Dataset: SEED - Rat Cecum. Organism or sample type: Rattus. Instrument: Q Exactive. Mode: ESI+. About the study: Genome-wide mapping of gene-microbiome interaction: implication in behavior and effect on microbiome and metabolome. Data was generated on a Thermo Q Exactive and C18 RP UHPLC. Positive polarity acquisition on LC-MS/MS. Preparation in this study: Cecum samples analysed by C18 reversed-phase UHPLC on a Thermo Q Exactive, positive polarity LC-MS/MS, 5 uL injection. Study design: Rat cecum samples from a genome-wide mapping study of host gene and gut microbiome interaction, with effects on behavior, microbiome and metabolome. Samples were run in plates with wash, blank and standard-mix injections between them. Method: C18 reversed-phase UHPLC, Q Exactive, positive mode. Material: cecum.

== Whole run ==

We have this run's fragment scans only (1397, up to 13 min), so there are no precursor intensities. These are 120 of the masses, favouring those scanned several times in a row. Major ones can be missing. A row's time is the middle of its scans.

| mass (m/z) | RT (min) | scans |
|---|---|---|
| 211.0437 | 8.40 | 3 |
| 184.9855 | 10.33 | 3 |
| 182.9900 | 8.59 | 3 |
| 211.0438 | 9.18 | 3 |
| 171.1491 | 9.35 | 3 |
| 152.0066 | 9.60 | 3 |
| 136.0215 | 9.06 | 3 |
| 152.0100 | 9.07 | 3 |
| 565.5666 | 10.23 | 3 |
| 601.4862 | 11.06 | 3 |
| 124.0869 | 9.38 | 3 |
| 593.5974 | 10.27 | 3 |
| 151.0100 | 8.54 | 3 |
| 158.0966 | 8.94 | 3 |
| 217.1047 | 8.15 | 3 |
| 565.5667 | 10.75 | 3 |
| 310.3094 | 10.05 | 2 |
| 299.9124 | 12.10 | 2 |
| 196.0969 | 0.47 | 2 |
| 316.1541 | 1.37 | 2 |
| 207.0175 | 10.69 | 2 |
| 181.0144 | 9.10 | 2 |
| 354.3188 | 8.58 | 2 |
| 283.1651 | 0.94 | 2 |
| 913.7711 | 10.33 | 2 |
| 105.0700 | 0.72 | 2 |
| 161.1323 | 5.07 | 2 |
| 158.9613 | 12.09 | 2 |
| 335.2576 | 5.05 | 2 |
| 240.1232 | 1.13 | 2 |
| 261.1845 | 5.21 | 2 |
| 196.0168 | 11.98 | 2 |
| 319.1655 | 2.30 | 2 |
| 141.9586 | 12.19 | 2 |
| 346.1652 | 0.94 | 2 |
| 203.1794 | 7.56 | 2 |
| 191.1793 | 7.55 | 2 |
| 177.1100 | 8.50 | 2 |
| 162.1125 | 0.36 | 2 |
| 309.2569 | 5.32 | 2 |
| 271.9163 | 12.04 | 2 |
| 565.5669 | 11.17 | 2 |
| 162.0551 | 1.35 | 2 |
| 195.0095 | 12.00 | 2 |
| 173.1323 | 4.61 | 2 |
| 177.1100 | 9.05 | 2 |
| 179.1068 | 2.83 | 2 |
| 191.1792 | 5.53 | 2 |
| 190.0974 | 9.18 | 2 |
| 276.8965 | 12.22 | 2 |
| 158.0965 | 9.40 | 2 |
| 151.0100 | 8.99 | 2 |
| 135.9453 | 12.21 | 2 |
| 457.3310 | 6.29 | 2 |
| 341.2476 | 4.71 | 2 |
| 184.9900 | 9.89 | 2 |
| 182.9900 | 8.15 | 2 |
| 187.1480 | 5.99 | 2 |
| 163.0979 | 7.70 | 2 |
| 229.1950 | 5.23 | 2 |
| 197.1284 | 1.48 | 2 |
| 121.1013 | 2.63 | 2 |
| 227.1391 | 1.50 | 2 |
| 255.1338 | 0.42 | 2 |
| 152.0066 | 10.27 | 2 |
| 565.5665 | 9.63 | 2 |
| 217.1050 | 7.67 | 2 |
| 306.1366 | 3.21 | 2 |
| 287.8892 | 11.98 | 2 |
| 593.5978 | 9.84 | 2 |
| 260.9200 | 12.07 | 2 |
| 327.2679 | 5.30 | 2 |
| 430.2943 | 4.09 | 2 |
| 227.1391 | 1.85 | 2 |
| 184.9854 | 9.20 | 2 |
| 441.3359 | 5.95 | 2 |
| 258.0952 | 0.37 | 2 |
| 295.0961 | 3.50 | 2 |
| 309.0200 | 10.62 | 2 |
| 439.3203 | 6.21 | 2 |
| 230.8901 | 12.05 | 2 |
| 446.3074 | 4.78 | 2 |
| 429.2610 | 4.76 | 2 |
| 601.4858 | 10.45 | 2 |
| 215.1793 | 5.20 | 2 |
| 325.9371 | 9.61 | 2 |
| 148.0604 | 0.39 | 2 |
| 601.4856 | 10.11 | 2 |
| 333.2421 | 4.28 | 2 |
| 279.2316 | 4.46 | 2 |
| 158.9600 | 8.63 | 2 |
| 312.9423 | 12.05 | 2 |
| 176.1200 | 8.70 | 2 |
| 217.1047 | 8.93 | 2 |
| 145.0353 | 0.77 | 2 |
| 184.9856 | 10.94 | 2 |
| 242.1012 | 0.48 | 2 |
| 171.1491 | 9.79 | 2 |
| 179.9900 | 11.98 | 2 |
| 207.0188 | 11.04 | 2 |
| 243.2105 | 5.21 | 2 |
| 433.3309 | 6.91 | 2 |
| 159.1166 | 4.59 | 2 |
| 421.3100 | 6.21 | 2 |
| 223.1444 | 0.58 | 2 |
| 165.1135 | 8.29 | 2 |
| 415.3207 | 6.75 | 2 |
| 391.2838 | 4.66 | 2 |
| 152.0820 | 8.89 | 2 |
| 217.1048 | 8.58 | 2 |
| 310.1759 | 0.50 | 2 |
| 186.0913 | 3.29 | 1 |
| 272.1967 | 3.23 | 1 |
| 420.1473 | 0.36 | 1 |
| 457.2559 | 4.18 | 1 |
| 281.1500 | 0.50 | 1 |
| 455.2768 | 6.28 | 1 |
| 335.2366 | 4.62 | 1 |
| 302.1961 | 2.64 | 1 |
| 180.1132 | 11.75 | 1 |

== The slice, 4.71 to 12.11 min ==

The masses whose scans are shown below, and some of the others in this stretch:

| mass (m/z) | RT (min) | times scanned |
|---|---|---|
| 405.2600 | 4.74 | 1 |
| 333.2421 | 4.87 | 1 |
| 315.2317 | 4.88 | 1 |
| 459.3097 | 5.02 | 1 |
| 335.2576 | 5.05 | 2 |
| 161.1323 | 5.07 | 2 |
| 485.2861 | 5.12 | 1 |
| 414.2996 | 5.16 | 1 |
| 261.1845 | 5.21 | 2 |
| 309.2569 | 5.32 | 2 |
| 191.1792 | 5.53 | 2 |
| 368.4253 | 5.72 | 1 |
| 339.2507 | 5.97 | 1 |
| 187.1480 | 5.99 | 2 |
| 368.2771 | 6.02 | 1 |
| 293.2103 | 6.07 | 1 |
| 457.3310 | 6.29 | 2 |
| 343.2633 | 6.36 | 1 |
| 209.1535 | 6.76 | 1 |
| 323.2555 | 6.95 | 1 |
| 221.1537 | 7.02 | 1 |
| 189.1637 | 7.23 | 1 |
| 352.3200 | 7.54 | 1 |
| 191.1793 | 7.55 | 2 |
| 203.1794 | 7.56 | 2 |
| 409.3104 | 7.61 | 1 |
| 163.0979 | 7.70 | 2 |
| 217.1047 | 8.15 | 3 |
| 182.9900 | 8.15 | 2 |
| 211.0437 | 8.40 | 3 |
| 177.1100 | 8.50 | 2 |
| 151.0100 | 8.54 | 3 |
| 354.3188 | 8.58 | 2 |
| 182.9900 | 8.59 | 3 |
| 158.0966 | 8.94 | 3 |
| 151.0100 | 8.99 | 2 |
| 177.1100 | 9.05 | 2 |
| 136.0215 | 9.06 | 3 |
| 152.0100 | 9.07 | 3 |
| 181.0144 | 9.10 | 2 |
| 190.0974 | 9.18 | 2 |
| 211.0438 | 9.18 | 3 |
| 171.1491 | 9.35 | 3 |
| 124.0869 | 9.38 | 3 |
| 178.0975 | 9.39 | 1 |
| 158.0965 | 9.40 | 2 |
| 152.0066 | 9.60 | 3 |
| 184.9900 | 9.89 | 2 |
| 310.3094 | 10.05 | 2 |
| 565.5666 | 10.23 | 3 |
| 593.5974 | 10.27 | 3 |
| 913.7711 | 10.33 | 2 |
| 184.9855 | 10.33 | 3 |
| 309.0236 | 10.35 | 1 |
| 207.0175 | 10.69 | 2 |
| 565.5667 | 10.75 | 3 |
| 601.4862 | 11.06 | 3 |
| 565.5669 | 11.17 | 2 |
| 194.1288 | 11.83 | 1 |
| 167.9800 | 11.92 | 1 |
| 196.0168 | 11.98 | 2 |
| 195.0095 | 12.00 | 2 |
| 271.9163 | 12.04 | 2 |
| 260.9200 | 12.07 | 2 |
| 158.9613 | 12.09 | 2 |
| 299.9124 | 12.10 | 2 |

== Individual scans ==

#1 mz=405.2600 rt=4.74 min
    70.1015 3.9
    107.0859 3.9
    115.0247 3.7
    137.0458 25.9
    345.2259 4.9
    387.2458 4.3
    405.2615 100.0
By mass alone: 137.0458 C5H5N4O+, 107.0859 C8H11+.

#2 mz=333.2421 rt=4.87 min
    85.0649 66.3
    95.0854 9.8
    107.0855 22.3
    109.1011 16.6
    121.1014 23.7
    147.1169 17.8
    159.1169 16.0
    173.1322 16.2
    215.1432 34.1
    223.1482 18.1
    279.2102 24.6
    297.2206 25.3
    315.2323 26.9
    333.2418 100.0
Tentative: Alfaxalone (C21H32O3, [M+H]+), CC(=O)C1CCC2C3CCC4CC(O)CCC4(C)C3C(=O)CC12C, or a close isomer. Class: Lipids and lipid-like molecules > Steroids and steroid derivatives.
Peak assignments: m/z 333.2418 C21H33O3+ precursor | m/z 315.2323 C21H31O2+ | m/z 297.2206 C21H29O+ | m/z 279.2102 C21H27+ | m/z 215.1432 C15H19O+ | m/z 173.1322 C13H17+ | m/z 159.1169 C12H15+ | m/z 147.1169 C11H15+ | m/z 121.1014 C9H13+ | m/z 109.1011 C8H13+ | m/z 107.0855 C8H11+ | m/z 95.0854 C7H11+ | m/z 85.0649 C5H9O+

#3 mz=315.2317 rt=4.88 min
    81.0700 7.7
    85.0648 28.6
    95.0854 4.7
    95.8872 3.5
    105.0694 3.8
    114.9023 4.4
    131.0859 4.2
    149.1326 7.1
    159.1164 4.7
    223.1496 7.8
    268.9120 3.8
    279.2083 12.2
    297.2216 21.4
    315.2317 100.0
Comes out with scan 2, and the two masses fit one molecule, C21H32O3, as [M+H]+ there and [M+H-H2O]+ here. So this ion is probably C21H31O2+.
Peak assignments: m/z 315.2317 C21H31O2+ precursor | m/z 297.2216 C21H29O+ | m/z 159.1164 C12H15+ | m/z 149.1326 C11H17+ | m/z 131.0859 C10H11+ | m/z 105.0694 C8H9+ | m/z 95.0854 C7H11+ | m/z 85.0648 C5H9O+ | m/z 81.0700 C6H9+

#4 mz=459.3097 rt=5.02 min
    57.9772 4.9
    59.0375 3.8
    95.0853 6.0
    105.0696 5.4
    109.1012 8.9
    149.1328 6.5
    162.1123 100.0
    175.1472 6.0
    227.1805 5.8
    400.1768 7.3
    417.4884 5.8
By mass alone: 162.1123 C7H16NO3+, 149.1328 C11H17+, 109.1012 C8H13+, 105.0696 C8H9+, 95.0853 C7H11+.

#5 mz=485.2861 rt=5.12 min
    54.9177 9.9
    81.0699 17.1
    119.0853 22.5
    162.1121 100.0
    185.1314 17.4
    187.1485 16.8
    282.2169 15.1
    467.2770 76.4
Mass differences fit H2O to 467.2770. Candidate ion formulas, none certain: C24H41N2O8+, score 0.65. The first would be C24H40N2O8 as [M+H]+. If C24H41N2O8+: peaks explained: 467.2770 C24H39N2O7+, 187.1485 C14H19+, 162.1121 C7H16NO3+, 119.0853 C9H11+, 81.0699 C6H9+.

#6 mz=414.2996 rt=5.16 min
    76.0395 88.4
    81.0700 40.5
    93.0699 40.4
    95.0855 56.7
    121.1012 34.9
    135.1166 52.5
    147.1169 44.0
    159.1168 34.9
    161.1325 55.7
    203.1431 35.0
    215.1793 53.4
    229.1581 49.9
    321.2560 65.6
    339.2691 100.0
By mass alone: 161.1325 C12H17+, 159.1168 C12H15+, 147.1169 C11H15+, 135.1166 C10H15+, 121.1012 C9H13+, 95.0855 C7H11+, 93.0699 C7H9+, 81.0700 C6H9+, 76.0395 C2H6NO2+.

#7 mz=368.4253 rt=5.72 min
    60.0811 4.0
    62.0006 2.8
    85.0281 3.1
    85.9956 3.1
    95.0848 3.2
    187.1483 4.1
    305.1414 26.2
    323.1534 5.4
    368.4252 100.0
By mass alone: 85.0281 C4H5O2+, 60.0811 C3H10N+.

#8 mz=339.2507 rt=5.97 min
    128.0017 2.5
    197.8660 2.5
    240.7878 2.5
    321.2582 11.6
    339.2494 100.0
Best ion formula, uncertain: C18H36NaO4+.

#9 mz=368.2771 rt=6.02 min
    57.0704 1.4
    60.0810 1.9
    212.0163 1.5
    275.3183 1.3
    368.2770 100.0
Best ion formula, uncertain: C19H39NNaO4+. This ion alone may not settle the call. (p = 0.64).
Peak assignments: m/z 368.2770 C19H39NNaO4+ precursor | m/z 60.0810 C3H10N+ | m/z 57.0704 C4H9+

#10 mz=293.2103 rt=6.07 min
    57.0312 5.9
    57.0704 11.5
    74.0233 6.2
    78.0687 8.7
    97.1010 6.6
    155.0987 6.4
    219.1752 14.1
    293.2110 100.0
Best ion formula, uncertain: C18H29O3+. (p = 0.50).
Peak assignments: m/z 293.2110 C18H29O3+ precursor | m/z 219.1752 C15H23O+ | m/z 97.1010 C7H13+ | m/z 57.0704 C4H9+

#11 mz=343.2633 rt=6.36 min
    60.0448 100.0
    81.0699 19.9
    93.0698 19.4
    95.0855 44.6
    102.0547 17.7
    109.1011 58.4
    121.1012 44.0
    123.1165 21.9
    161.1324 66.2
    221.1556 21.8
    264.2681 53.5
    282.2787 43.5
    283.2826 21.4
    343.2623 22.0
Ion formula C23H35O2+; adduct and structure open. (p = 0.98).
Peak assignments: m/z 343.2623 C23H35O2+ precursor | m/z 161.1324 C12H17+ | m/z 123.1165 C9H15+ | m/z 121.1012 C9H13+ | m/z 109.1011 C8H13+ | m/z 95.0855 C7H11+ | m/z 93.0698 C7H9+ | m/z 81.0699 C6H9+

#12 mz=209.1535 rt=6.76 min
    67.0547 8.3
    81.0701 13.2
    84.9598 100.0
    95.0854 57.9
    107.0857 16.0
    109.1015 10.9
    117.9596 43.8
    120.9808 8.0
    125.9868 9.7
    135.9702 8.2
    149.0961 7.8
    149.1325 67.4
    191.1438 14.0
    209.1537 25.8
Ion formula C13H21O2+; adduct and structure open. (p = 1.00).
Peak assignments: m/z 209.1537 C13H21O2+ precursor | m/z 191.1438 C13H19O+ | m/z 149.1325 C11H17+ | m/z 149.0961 C10H13O+ | m/z 109.1015 C8H13+ | m/z 107.0857 C8H11+ | m/z 95.0854 C7H11+ | m/z 81.0701 C6H9+ | m/z 67.0547 C5H7+

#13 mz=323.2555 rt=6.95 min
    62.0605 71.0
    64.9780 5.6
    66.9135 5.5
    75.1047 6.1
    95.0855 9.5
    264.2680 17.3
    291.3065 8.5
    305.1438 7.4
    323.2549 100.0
By mass alone: 95.0855 C7H11+, 62.0605 C2H8NO+.

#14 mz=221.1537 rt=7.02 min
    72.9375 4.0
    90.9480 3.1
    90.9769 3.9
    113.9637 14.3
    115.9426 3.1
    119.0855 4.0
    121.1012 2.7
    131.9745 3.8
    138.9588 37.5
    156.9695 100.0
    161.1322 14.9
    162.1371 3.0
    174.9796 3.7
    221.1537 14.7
Best ion formula, uncertain: C14H21O2+. Much of the strong signal is not assigned to this ion.

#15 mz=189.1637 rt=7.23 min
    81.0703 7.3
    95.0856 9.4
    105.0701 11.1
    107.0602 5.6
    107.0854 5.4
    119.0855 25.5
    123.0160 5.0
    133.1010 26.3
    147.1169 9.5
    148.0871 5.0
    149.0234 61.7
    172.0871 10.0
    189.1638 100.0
Ion formula C14H21+; adduct and structure open. (p = 1.00).
Structure candidates for C14H22O [M+H-H2O]+, most likely first: C=C(C)C1CCC2(C)CCC(O)C=C2C1, p=0.04 | CC1=CC2(C=CC(C)O2)C(C(C)C)CC1, p=0.03 | 7,7-dimethyl-6-methylidenetricyclo[6.2.1.01,5]undecan-3-ol, C=C1C2CC(O)CC23CCC(C3)C1(C)C, p=0.03 | none of these, p=0.90
Peak assignments: m/z 189.1638 C14H21+ precursor | m/z 147.1169 C11H15+ | m/z 133.1010 C10H13+ | m/z 119.0855 C9H11+ | m/z 107.0854 C8H11+ | m/z 105.0701 C8H9+ | m/z 95.0856 C7H11+ | m/z 81.0703 C6H9+

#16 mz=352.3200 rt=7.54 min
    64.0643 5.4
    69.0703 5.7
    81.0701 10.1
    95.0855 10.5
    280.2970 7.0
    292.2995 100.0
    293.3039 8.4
Best ion formula, uncertain: C22H42NO2+. (p = 0.82).
Peak assignments: m/z 292.2995 C20H38N+ | m/z 95.0855 C7H11+ | m/z 81.0701 C6H9+ | m/z 69.0703 C5H9+

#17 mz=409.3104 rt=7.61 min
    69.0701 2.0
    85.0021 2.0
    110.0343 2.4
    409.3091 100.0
Best ion formula, uncertain: C28H41O2+. A better scan would help confirm this.

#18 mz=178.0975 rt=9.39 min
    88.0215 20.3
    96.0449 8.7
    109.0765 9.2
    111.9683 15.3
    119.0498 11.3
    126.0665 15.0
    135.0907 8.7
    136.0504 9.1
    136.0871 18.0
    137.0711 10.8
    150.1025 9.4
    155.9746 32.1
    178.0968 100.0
Best ion formula, uncertain: C9H12N3O+. The call may need more than this one scan. (p = 0.78).
Peak assignments: m/z 178.0968 C9H12N3O+ precursor | m/z 150.1025 C8H12N3+ | m/z 137.0711 C7H9N2O+ | m/z 136.0871 C7H10N3+ | m/z 136.0504 C6H6N3O+ | m/z 135.0907 C8H11N2+ | m/z 126.0665 C5H8N3O+ | m/z 119.0498 C8H7O+ | m/z 109.0765 C6H9N2+ | m/z 96.0449 C5H6NO+

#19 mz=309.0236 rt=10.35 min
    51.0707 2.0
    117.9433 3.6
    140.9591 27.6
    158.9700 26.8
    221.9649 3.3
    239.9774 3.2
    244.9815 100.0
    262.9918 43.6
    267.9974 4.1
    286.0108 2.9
Likely inorganic or metal-containing ion. (p = 0.80)

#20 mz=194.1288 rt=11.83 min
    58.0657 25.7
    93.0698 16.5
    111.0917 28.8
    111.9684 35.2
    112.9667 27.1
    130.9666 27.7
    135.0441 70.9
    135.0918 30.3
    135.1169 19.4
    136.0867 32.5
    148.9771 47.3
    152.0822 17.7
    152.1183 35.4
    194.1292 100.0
Best ion formula, uncertain: C10H16N3O+.

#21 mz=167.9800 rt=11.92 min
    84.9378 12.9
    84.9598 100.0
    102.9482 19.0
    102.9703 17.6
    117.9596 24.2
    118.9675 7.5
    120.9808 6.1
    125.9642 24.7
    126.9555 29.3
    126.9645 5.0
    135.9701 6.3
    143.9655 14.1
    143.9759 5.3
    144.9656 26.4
Likely inorganic or metal-containing ion. (p = 0.80)

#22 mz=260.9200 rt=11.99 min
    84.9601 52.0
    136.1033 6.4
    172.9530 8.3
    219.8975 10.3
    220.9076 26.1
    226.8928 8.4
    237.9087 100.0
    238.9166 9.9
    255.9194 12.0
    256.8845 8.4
Likely inorganic or metal-containing ion. (p = 0.80)

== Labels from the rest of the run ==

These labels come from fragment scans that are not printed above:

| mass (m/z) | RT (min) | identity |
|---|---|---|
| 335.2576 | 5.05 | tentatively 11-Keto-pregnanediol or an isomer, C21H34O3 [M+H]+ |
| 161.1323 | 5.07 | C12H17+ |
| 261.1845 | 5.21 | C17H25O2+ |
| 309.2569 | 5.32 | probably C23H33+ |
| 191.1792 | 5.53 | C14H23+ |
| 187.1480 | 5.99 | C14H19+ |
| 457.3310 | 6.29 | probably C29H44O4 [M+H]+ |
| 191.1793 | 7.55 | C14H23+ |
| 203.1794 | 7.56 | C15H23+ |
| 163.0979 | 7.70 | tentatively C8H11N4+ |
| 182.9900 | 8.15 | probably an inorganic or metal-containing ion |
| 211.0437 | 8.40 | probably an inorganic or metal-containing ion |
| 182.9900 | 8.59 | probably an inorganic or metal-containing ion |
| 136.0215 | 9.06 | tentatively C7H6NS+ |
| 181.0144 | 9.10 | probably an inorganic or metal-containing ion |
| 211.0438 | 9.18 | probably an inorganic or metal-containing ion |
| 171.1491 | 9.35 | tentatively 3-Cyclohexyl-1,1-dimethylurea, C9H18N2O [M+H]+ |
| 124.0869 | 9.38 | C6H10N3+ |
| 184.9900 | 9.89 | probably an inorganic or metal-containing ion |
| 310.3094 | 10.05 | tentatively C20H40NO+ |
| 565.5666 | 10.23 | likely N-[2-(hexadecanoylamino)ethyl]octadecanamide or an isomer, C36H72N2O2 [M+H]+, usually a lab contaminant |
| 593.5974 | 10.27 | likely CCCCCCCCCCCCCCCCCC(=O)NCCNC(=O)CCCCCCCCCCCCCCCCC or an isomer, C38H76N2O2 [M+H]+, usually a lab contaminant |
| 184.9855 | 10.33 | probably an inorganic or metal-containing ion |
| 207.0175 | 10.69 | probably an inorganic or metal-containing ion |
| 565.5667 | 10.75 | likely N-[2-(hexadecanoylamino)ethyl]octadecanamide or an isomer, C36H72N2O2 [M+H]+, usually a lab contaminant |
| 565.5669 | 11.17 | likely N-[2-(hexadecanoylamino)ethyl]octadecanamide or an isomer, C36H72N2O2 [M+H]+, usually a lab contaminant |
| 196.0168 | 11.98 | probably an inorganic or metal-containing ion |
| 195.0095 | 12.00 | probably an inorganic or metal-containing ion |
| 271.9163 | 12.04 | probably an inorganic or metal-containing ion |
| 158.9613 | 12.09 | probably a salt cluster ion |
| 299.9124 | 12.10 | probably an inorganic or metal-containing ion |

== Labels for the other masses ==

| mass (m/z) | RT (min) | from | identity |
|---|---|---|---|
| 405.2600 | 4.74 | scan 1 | unlabelled |
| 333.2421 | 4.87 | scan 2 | tentatively Alfaxalone or an isomer, C21H32O3 [M+H]+ |
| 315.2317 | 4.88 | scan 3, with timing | probably [M+H-H2O]+ of the molecule that gives 333.2421 (tentatively Alfaxalone or an isomer) |
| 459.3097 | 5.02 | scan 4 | unlabelled |
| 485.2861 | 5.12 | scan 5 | unlabelled |
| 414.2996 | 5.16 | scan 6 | unlabelled |
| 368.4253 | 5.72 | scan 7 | unlabelled |
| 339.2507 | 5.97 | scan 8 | tentatively C18H36NaO4+ |
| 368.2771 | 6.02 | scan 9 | tentatively C19H39NNaO4+ |
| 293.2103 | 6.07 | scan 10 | tentatively C18H29O3+ |
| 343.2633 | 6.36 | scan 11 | C23H35O2+ |
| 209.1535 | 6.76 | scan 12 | C13H21O2+ |
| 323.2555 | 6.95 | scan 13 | unlabelled |
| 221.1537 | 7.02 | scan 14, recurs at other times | tentatively C14H21O2+ (the spectrum may be mixed) (perhaps background, or a peak's tail) |
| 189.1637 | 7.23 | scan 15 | C14H21+ |
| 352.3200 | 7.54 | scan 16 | tentatively C22H42NO2+ |
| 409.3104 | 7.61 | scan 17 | tentatively C28H41O2+ |
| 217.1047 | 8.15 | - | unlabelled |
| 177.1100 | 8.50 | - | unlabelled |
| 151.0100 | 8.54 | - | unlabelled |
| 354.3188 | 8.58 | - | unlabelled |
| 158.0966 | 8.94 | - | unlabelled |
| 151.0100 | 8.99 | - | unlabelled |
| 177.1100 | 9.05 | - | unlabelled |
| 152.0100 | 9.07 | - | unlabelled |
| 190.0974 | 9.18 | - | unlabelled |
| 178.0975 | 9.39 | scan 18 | tentatively C9H12N3O+ |
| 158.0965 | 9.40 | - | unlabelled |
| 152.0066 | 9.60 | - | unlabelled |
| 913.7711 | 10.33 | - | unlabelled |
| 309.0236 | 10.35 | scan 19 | probably an inorganic or metal-containing ion |
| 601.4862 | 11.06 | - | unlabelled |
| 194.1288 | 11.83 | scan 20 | tentatively C10H16N3O+ |
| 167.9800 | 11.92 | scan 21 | probably an inorganic or metal-containing ion |
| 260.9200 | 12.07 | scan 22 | probably an inorganic or metal-containing ion |

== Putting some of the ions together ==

- At 4.87 min, 2 masses probably come from one molecule, tentatively Alfaxalone or an isomer (C21H32O3): 333.2421 [M+H]+ and 315.2317 [M+H-H2O]+.